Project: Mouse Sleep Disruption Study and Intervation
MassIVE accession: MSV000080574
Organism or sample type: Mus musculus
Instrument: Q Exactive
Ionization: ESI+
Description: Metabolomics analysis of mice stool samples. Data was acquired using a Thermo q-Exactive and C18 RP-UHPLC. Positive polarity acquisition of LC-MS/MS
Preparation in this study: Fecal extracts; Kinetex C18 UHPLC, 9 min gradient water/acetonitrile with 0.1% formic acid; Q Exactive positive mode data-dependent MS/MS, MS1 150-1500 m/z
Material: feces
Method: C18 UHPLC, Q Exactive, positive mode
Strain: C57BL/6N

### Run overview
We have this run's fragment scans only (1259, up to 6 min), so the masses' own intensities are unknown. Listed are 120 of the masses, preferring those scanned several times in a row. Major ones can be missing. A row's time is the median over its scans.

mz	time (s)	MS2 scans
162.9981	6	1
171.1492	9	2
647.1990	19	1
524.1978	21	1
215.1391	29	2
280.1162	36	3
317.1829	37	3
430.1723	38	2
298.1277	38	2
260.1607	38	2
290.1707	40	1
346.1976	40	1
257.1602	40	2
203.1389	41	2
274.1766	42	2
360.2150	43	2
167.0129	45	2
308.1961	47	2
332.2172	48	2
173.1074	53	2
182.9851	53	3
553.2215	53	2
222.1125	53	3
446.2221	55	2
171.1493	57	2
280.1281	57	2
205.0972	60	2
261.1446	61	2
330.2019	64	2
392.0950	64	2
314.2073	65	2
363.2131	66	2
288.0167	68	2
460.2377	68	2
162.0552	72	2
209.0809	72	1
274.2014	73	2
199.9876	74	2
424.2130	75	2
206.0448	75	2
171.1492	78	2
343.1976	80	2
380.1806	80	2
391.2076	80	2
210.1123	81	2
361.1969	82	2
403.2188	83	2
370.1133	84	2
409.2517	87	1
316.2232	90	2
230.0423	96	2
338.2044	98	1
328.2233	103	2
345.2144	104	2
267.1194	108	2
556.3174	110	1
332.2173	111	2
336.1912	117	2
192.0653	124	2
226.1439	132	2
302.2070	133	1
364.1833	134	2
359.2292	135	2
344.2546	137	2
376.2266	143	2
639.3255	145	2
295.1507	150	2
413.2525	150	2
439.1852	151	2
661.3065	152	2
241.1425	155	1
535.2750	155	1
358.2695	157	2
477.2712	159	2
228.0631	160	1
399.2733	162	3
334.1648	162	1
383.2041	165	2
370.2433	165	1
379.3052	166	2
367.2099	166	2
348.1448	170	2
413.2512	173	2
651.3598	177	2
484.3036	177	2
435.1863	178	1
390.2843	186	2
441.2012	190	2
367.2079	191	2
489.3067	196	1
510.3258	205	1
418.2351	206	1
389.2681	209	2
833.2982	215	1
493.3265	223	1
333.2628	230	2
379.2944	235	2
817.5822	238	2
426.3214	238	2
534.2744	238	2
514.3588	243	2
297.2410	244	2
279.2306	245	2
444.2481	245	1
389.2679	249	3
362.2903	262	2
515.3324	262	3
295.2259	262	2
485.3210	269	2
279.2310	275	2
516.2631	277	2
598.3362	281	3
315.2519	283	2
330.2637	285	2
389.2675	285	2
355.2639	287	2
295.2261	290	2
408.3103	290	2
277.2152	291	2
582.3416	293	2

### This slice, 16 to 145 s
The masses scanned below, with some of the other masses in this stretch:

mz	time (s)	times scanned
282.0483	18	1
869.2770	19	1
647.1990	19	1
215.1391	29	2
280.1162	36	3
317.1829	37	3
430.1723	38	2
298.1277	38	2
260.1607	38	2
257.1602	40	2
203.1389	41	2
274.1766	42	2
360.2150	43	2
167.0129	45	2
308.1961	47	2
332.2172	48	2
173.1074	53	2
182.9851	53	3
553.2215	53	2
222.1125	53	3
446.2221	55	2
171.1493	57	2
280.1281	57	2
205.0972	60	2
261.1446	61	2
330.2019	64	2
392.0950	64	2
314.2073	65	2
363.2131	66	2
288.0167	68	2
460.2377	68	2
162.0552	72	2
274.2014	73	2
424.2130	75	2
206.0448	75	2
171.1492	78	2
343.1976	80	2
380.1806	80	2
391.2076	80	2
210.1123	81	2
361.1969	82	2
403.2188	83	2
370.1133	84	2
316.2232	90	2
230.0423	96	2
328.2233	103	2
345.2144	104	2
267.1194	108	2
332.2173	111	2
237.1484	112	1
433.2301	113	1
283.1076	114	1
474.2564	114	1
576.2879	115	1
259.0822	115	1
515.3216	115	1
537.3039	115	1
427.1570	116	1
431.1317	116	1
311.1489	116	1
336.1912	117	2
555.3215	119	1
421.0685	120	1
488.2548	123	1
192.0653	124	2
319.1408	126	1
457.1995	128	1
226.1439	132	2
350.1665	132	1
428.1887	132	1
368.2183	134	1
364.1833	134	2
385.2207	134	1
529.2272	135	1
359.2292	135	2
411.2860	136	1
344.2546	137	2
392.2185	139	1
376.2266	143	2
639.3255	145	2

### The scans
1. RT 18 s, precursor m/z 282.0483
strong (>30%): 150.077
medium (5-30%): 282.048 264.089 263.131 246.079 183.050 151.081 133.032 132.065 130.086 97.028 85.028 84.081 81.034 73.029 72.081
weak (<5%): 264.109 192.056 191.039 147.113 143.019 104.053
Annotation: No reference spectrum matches. No formula scored well. By mass alone: 132.065 C5H10NO3+, 85.028 C4H5O2+, 73.029 C3H5O2+, 72.081 C4H10N+.

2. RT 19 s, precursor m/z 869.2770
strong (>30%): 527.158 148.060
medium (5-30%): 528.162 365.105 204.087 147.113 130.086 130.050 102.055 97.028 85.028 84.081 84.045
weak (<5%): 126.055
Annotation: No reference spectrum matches. No formula scored well. By mass alone: 147.113 C6H15N2O2+, 130.050 C5H8NO3+, 102.055 C4H8NO2+, 85.028 C4H5O2+, 84.081 C5H10N+, 84.045 C4H6NO+.

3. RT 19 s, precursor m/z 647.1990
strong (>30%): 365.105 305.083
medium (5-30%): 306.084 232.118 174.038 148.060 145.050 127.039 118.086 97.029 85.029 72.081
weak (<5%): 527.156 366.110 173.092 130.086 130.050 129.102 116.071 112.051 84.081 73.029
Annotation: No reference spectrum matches. No formula scored well. By mass alone: 118.086 C5H12NO2+, 85.029 C4H5O2+, 72.081 C4H10N+.

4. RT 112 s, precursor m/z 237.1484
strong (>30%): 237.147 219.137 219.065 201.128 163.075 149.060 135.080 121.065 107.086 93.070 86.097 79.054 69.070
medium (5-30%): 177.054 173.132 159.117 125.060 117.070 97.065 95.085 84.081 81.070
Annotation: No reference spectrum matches. No formula scored well. Losses from the precursor: H2O to 219.137, 2 H2O to 201.128, CH2O2 + H2O to 173.132. By mass alone: 173.132 C13H17+, 159.117 C12H15+, 117.070 C9H9+, 107.086 C8H11+, 95.085 C7H11+, 93.070 C7H9+, 86.097 C5H12N+, 84.081 C5H10N+, 81.070 C6H9+, 79.054 C6H7+, 69.070 C5H9+.

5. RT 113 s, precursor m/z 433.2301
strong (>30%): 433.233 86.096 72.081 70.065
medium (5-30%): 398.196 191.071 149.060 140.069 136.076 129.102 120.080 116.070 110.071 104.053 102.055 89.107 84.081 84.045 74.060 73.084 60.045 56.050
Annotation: Tentative composition C23H33N2O6+. A better scan would help confirm this.
Fragment ions:
- m/z 433.233 C23H33N2O6+ precursor
- m/z 398.196 C23H28NO5+
- m/z 191.071 C11H11O3+
- m/z 149.060 C9H9O2+
- m/z 136.076 C8H10NO+
- m/z 129.102 C6H13N2O+
- m/z 120.080 C8H10N+
- m/z 116.070 C5H10NO2+
- m/z 102.055 C4H8NO2+
- m/z 89.107 C4H13N2+
- m/z 86.096 C5H12N+
- m/z 84.081 C5H10N+
- m/z 84.045 C4H6NO+
- m/z 74.060 C3H8NO+
- m/z 72.081 C4H10N+
- m/z 70.065 C4H8N+
- m/z 60.045 C2H6NO+
- m/z 56.050 C3H6N+

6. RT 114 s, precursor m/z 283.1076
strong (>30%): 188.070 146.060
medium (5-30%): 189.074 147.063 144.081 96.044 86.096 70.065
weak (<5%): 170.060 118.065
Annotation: Composition C16H15N2O3+; not identified further. A better scan would help confirm this.
Fragment ions:
- m/z 188.070 C11H10NO2+
- m/z 146.060 C9H8NO+
- m/z 144.081 C10H10N+
- m/z 118.065 C8H8N+
- m/z 96.044 C5H6NO+
- m/z 70.065 C4H8N+
Ranked candidates for C16H15N2O3 [M]+:
- O=C(O)C(Cc1c[nH]c2ccccc12)[n+]1cccc(O)c1 (in silico), p=0.18
- none of these, p=0.82

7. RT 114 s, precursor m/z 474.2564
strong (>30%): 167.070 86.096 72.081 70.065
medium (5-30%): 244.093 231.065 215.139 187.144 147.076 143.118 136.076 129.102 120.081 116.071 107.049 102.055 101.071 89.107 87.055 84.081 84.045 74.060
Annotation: Ion C20H36N5O8+, likely [M+H]+ of C20H35N5O8; structure open.
Fragment ions:
- m/z 244.093 C9H14N3O5+
- m/z 231.065 C13H11O4+
- m/z 215.139 C10H19N2O3+
- m/z 187.144 C9H19N2O2+
- m/z 167.070 C9H11O3+
- m/z 147.076 C5H11N2O3+
- m/z 143.118 C7H15N2O+
- m/z 136.076 C8H10NO+
- m/z 129.102 C6H13N2O+
- m/z 120.081 C8H10N+
- m/z 116.071 C5H10NO2+
- m/z 107.049 C7H7O+
- m/z 102.055 C4H8NO2+
- m/z 101.071 C4H9N2O+
- m/z 89.107 C4H13N2+
- m/z 87.055 C3H7N2O+
- m/z 86.096 C5H12N+
- m/z 84.081 C5H10N+
- m/z 84.045 C4H6NO+
- m/z 74.060 C3H8NO+
- m/z 72.081 C4H10N+
- m/z 70.065 C4H8N+

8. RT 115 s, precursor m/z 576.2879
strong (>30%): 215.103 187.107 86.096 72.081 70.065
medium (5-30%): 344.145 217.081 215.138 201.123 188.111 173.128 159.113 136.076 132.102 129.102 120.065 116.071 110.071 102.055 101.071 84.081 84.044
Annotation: Ion C24H42N5O11+, likely [M+H]+ of C24H41N5O11; structure open. A better scan would help confirm this.
Fragment ions:
- m/z 344.145 C14H22N3O7+
- m/z 217.081 C8H13N2O5+
- m/z 215.103 C9H15N2O4+
- m/z 201.123 C9H17N2O3+
- m/z 187.107 C8H15N2O3+
- m/z 173.128 C8H17N2O2+
- m/z 159.113 C7H15N2O2+
- m/z 136.076 C8H10NO+
- m/z 132.102 C6H14NO2+
- m/z 129.102 C6H13N2O+
- m/z 120.065 C4H10NO3+
- m/z 116.071 C5H10NO2+
- m/z 110.071 C5H8N3+
- m/z 102.055 C4H8NO2+
- m/z 101.071 C4H9N2O+
- m/z 86.096 C5H12N+
- m/z 84.081 C5H10N+
- m/z 84.044 C4H6NO+
- m/z 72.081 C4H10N+
- m/z 70.065 C4H8N+

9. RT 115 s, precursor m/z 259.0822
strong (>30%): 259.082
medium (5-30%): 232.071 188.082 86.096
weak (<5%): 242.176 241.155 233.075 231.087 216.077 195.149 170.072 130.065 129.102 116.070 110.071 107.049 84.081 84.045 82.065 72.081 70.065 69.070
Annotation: Ion C12H11N4O3+, likely [M+H]+ of C12H10N4O3; structure open.

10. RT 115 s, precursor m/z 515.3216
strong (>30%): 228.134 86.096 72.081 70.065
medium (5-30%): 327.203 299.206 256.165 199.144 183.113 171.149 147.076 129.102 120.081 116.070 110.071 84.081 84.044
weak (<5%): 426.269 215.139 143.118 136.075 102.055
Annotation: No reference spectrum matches. No formula scored well. By mass alone: 147.076 C5H11N2O3+, 120.081 C8H10N+, 116.070 C5H10NO2+, 86.096 C5H12N+, 84.081 C5H10N+, 84.044 C4H6NO+, 72.081 C4H10N+, 70.065 C4H8N+.

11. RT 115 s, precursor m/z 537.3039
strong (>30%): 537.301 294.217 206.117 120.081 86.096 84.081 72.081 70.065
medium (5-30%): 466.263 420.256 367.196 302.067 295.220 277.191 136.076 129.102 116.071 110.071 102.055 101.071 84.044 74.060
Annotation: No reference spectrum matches. No formula scored well. By mass alone: 120.081 C8H10N+, 116.071 C5H10NO2+, 110.071 C5H8N3+, 102.055 C4H8NO2+, 101.071 C4H9N2O+, 86.096 C5H12N+, 84.081 C5H10N+, 84.044 C4H6NO+, 74.060 C3H8NO+, 72.081 C4H10N+, 70.065 C4H8N+.

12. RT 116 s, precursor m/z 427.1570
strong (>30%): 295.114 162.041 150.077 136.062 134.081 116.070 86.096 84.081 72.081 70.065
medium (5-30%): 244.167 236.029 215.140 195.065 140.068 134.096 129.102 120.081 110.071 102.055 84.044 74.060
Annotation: Ion C16H23N6O8+, likely [M+H]+ of C16H22N6O8; structure open. Class: Purine nucleosides.
Fragment ions:
- m/z 244.167 C14H20N4+•
- m/z 215.140 C10H19N2O3+
- m/z 195.065 C10H11O4+
- m/z 162.041 C6H4N5O+
- m/z 150.077 C6H8N5+
- m/z 136.062 C5H6N5+
- m/z 134.096 C9H12N+
- m/z 134.081 C5H12NO3+
- m/z 129.102 C6H13N2O+
- m/z 120.081 C8H10N+
- m/z 116.070 C5H10NO2+
- m/z 110.071 C5H8N3+
- m/z 102.055 C4H8NO2+
- m/z 86.096 C5H12N+
- m/z 84.081 C5H10N+
- m/z 84.044 C4H6NO+
- m/z 74.060 C3H8NO+
- m/z 72.081 C4H10N+
- m/z 70.065 C4H8N+
Ranked candidates for C16H22N6O8 [M+H]+:
- COC(=O)C(NC(=O)Nc1ncnc2c1ncn2C1OC(CO)C(O)C1O)C(C)O (in silico), p=0.15
- CCC(O)C(NC(=O)Nc1ncnc2c1ncn2C1OC(CO)C(O)C1O)C(=O)O, p=0.06
- CC(O)C(C(=O)O)N(C)C(=O)Nc1ncnc2c1ncn2C1OC(CO)C(O)C1O (in silico), p=0.03
- none of these, p=0.76

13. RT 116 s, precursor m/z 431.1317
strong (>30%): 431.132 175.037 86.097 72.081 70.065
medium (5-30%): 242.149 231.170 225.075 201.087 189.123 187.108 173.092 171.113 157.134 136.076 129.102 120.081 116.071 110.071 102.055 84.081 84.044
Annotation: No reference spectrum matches. No formula scored well. By mass alone: 157.134 C8H17N2O+, 120.081 C8H10N+, 116.071 C5H10NO2+, 102.055 C4H8NO2+, 86.097 C5H12N+, 84.081 C5H10N+, 84.044 C4H6NO+, 72.081 C4H10N+, 70.065 C4H8N+.

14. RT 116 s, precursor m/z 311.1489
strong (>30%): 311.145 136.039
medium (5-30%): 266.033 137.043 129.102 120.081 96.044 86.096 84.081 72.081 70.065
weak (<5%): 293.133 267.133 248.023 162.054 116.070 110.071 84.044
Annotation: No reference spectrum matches. No formula scored well. By mass alone: 120.081 C8H10N+, 86.096 C5H12N+, 84.081 C5H10N+, 72.081 C4H10N+, 70.065 C4H8N+.

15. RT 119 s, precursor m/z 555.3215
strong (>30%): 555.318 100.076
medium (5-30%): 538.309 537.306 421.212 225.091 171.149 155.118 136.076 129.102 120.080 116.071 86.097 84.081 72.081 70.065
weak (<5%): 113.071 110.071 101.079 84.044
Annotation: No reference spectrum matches. No formula scored well. By mass alone: 120.080 C8H10N+, 116.071 C5H10NO2+, 86.097 C5H12N+, 84.081 C5H10N+, 72.081 C4H10N+, 70.065 C4H8N+.

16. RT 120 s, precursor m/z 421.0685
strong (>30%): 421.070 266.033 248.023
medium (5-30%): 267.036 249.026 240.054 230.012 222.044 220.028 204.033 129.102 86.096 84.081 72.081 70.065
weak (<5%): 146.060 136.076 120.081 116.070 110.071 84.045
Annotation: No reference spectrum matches. Tentative formulas, best first: C18H17N2O8S+ 0.19. By mass alone: 86.096 C5H12N+, 84.081 C5H10N+, 72.081 C4H10N+, 70.065 C4H8N+.

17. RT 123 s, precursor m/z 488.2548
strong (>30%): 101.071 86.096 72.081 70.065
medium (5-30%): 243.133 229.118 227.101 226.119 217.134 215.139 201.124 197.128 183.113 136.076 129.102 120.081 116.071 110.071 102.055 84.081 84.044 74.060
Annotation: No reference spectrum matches. No formula scored well. By mass alone: 136.076 C8H10NO+, 120.081 C8H10N+, 116.071 C5H10NO2+, 102.055 C4H8NO2+, 101.071 C4H9N2O+, 86.096 C5H12N+, 84.081 C5H10N+, 84.044 C4H6NO+, 74.060 C3H8NO+, 72.081 C4H10N+, 70.065 C4H8N+.

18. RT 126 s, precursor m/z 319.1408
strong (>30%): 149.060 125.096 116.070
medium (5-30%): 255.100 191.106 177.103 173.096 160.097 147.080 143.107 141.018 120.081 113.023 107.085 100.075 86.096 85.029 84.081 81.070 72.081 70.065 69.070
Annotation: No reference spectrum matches. No formula scored well. By mass alone: 160.097 C7H14NO3+, 120.081 C8H10N+, 116.070 C5H10NO2+, 113.023 C5H5O3+, 107.085 C8H11+, 86.096 C5H12N+, 85.029 C4H5O2+, 84.081 C5H10N+, 81.070 C6H9+, 72.081 C4H10N+, 70.065 C4H8N+, 69.070 C5H9+.

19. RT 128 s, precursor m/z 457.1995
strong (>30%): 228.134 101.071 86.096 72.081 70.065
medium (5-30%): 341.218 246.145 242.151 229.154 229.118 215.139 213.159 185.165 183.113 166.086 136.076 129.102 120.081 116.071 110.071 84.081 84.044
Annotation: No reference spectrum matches. Tentative formulas, best first: C21H33N2O7S+ 0.38. By mass alone: 120.081 C8H10N+, 116.071 C5H10NO2+, 101.071 C4H9N2O+, 86.096 C5H12N+, 84.081 C5H10N+, 84.044 C4H6NO+, 72.081 C4H10N+, 70.065 C4H8N+.

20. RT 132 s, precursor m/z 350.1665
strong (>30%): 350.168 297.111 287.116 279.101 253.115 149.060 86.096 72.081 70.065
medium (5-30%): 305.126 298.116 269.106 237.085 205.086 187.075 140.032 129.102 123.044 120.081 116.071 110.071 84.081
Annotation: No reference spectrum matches. No formula scored well. By mass alone: 120.081 C8H10N+, 116.071 C5H10NO2+, 86.096 C5H12N+, 84.081 C5H10N+, 72.081 C4H10N+, 70.065 C4H8N+.

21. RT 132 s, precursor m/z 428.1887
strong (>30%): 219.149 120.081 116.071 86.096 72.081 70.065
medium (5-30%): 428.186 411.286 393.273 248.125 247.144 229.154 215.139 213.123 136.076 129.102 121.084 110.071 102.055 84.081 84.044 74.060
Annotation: Tentative composition C18H31NNaO9+. A better scan would help confirm this.
Fragment ions:
- m/z 428.186 C18H31NNaO9+ precursor
- m/z 248.125 C12H19NNaO3+
- m/z 215.139 C13H20NaO+
- m/z 136.076 C8H10NO+
- m/z 120.081 C8H10N+
- m/z 116.071 C5H10NO2+
- m/z 102.055 C4H8NO2+
- m/z 86.096 C5H12N+
- m/z 84.081 C5H10N+
- m/z 84.044 C4H6NO+
- m/z 74.060 C3H8NO+
- m/z 72.081 C4H10N+
- m/z 70.065 C4H8N+

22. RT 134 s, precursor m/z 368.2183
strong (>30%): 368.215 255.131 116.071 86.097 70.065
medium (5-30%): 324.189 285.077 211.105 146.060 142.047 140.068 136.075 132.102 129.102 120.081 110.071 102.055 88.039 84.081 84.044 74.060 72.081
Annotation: Ion C16H31N3NaO5+, likely [M+Na]+ of C16H31N3O5; structure open.
Fragment ions:
- m/z 368.215 C16H31N3NaO5+ precursor
- m/z 324.189 C14H27N3NaO4+
- m/z 255.131 C10H20N2NaO4+
- m/z 211.105 C8H16N2NaO3+
- m/z 146.060 C9H8NO+
- m/z 142.047 C4H9NNaO3+
- m/z 140.068 C5H11NNaO2+
- m/z 136.075 C8H10NO+
- m/z 132.102 C6H14NO2+
- m/z 129.102 C6H13N2O+
- m/z 120.081 C8H10N+
- m/z 116.071 C5H10NO2+
- m/z 110.071 C5H8N3+
- m/z 102.055 C4H8NO2+
- m/z 88.039 C3H6NO2+
- m/z 86.097 C5H12N+
- m/z 84.081 C5H10N+
- m/z 84.044 C4H6NO+
- m/z 74.060 C3H8NO+
- m/z 72.081 C4H10N+
- m/z 70.065 C4H8N+

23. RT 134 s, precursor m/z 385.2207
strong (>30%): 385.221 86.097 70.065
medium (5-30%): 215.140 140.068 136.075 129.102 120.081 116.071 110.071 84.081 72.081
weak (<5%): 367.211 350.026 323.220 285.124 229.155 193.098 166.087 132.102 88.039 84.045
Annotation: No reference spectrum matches. No formula scored well. By mass alone: 120.081 C8H10N+, 116.071 C5H10NO2+, 86.097 C5H12N+, 84.081 C5H10N+, 84.045 C4H6NO+, 72.081 C4H10N+, 70.065 C4H8N+.

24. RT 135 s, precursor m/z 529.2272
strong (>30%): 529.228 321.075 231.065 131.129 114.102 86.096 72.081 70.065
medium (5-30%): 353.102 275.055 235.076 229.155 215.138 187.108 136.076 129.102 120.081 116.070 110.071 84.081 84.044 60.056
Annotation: Tentative composition C26H33N4O8+. A better scan would help confirm this.
Fragment ions:
- m/z 529.228 C26H33N4O8+ precursor
- m/z 353.102 C20H17O6+
- m/z 321.075 C19H13O5+
- m/z 235.076 C16H11O2+
- m/z 231.065 C13H11O4+
- m/z 229.155 C11H21N2O3+
- m/z 215.138 C10H19N2O3+
- m/z 187.108 C8H15N2O3+
- m/z 136.076 C8H10NO+
- m/z 131.129 C5H15N4+
- m/z 129.102 C6H13N2O+
- m/z 120.081 C8H10N+
- m/z 116.070 C5H10NO2+
- m/z 114.102 C5H12N3+
- m/z 110.071 C5H8N3+
- m/z 86.096 C5H12N+
- m/z 84.081 C5H10N+
- m/z 84.044 C4H6NO+
- m/z 72.081 C4H10N+
- m/z 70.065 C4H8N+

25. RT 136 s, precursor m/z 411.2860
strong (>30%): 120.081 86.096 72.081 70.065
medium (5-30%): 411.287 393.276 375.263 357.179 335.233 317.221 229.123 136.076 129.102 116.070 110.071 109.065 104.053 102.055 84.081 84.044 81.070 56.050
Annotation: Tentative composition C22H39N2O5+.
Fragment ions:
- m/z 411.287 C22H39N2O5+ precursor
- m/z 393.276 C22H37N2O4+
- m/z 375.263 C22H35N2O3+
- m/z 335.233 C19H31N2O3+
- m/z 317.221 C19H29N2O2+
- m/z 136.076 C8H10NO+
- m/z 129.102 C6H13N2O+
- m/z 120.081 C8H10N+
- m/z 116.070 C5H10NO2+
- m/z 109.065 C7H9O+
- m/z 102.055 C4H8NO2+
- m/z 86.096 C5H12N+
- m/z 84.081 C5H10N+
- m/z 84.044 C4H6NO+
- m/z 81.070 C6H9+
- m/z 72.081 C4H10N+
- m/z 70.065 C4H8N+
- m/z 56.050 C3H6N+

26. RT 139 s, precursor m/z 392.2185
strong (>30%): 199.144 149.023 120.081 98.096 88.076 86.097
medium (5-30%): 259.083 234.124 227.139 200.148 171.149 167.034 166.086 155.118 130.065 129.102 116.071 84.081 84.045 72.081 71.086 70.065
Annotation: Tentative composition C20H30N3O5+.
Fragment ions:
- m/z 234.124 C12H16N3O2+
- m/z 227.139 C11H19N2O3+
- m/z 199.144 C10H19N2O2+
- m/z 171.149 C9H19N2O+
- m/z 167.034 C8H7O4+
- m/z 166.086 C9H12NO2+
- m/z 155.118 C8H15N2O+
- m/z 149.023 C8H5O3+
- m/z 130.065 C9H8N+
- m/z 129.102 C6H13N2O+
- m/z 120.081 C8H10N+
- m/z 116.071 C5H10NO2+
- m/z 98.096 C6H12N+
- m/z 88.076 C4H10NO+
- m/z 86.097 C5H12N+
- m/z 84.081 C5H10N+
- m/z 84.045 C4H6NO+
- m/z 72.081 C4H10N+
- m/z 71.086 C5H11+
- m/z 70.065 C4H8N+

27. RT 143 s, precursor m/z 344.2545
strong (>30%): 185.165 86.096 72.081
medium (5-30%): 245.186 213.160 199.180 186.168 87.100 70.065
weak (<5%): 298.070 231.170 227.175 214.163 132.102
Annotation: Ion C17H34N3O4+, likely [M+H]+ of C17H33N3O4; structure open. Class: Polypeptides.
Fragment ions:
- m/z 245.186 C12H25N2O3+
- m/z 227.175 C12H23N2O2+
- m/z 213.160 C11H21N2O2+
- m/z 199.180 C11H23N2O+
- m/z 185.165 C10H21N2O+
- m/z 86.096 C5H12N+
- m/z 72.081 C4H10N+
- m/z 70.065 C4H8N+
Ranked candidates for C17H33N3O4 [M+H]+:
- Val-Ile-Ile, CCC(C)C(NC(=O)C(NC(=O)C(N)C(C)C)C(C)CC)C(=O)O, p=0.06
- Val-Ile-Leu, CCC(C)C(NC(=O)C(N)C(C)C)C(=O)NC(CC(C)C)C(=O)O, p=0.04
- Val-Leu-Ile, CCC(C)C(NC(=O)C(CC(C)C)NC(=O)C(N)C(C)C)C(=O)O, p=0.03
- none of these, p=0.87

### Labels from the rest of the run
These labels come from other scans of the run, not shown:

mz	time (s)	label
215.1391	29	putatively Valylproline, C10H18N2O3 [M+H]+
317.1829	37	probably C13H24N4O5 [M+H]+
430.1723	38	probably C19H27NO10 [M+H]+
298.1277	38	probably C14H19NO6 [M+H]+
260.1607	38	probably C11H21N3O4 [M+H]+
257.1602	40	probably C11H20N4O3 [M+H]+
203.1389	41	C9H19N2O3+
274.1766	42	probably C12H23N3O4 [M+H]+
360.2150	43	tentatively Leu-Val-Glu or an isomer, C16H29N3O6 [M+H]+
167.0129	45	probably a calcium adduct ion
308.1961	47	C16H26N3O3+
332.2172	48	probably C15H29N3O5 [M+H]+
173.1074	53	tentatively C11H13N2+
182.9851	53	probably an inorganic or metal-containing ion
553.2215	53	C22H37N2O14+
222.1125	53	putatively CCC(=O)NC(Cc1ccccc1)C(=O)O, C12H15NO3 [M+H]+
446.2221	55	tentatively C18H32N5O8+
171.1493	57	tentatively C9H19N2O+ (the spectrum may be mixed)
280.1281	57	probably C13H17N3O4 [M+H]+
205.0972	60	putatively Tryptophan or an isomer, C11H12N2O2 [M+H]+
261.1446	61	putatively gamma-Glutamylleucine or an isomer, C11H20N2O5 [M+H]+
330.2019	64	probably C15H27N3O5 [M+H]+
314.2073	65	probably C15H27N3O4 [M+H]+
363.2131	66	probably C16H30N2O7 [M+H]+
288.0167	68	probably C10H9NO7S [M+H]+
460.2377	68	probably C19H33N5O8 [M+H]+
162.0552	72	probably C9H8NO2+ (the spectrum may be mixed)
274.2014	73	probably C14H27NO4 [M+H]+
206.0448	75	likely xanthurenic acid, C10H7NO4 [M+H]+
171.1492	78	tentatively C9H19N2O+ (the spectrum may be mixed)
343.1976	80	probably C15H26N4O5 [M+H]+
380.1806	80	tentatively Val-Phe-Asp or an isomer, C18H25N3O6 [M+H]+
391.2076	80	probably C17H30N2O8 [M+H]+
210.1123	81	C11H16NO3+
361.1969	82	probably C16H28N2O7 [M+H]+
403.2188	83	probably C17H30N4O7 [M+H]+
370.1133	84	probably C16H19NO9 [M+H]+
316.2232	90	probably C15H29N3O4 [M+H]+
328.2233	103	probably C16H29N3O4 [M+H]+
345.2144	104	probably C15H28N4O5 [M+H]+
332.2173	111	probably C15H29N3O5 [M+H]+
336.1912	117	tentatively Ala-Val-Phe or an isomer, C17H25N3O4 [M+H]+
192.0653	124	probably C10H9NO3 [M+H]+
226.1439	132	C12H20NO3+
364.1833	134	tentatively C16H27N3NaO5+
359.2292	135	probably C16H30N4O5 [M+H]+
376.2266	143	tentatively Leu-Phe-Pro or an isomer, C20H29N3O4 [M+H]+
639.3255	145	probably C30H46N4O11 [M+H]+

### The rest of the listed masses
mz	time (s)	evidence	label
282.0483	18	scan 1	unassigned
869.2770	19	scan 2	unassigned
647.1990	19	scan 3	unassigned
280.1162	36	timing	probably [M+H-H2O]+ of the molecule that gives 298.1277 (C14H19NO6)
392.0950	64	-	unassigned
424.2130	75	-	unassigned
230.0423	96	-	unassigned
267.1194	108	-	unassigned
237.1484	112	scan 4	unassigned
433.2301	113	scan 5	tentatively C23H33N2O6+
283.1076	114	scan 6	probably C16H15N2O3+
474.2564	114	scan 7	probably C20H35N5O8 [M+H]+
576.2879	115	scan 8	probably C24H41N5O11 [M+H]+
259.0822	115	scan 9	probably C12H10N4O3 [M+H]+
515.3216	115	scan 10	unassigned
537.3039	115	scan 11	unassigned
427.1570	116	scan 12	probably C16H22N6O8 [M+H]+
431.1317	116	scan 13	unassigned
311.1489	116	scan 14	unassigned
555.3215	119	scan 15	unassigned
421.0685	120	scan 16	unassigned
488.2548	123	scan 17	unassigned
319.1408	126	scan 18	unassigned
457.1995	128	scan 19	unassigned
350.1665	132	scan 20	unassigned
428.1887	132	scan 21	tentatively C18H31NNaO9+
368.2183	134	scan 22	probably C16H31N3O5 [M+Na]+
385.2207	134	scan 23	unassigned
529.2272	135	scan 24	tentatively C26H33N4O8+
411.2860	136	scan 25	tentatively C22H39N2O5+
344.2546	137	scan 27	probably C17H33N3O4 [M+H]+
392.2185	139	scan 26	tentatively C20H30N3O5+

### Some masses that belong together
- At 38 s, 2 masses probably come from one molecule, C14H19NO6: 298.1277 [M+H]+ and 280.1162 [M+H-H2O]+.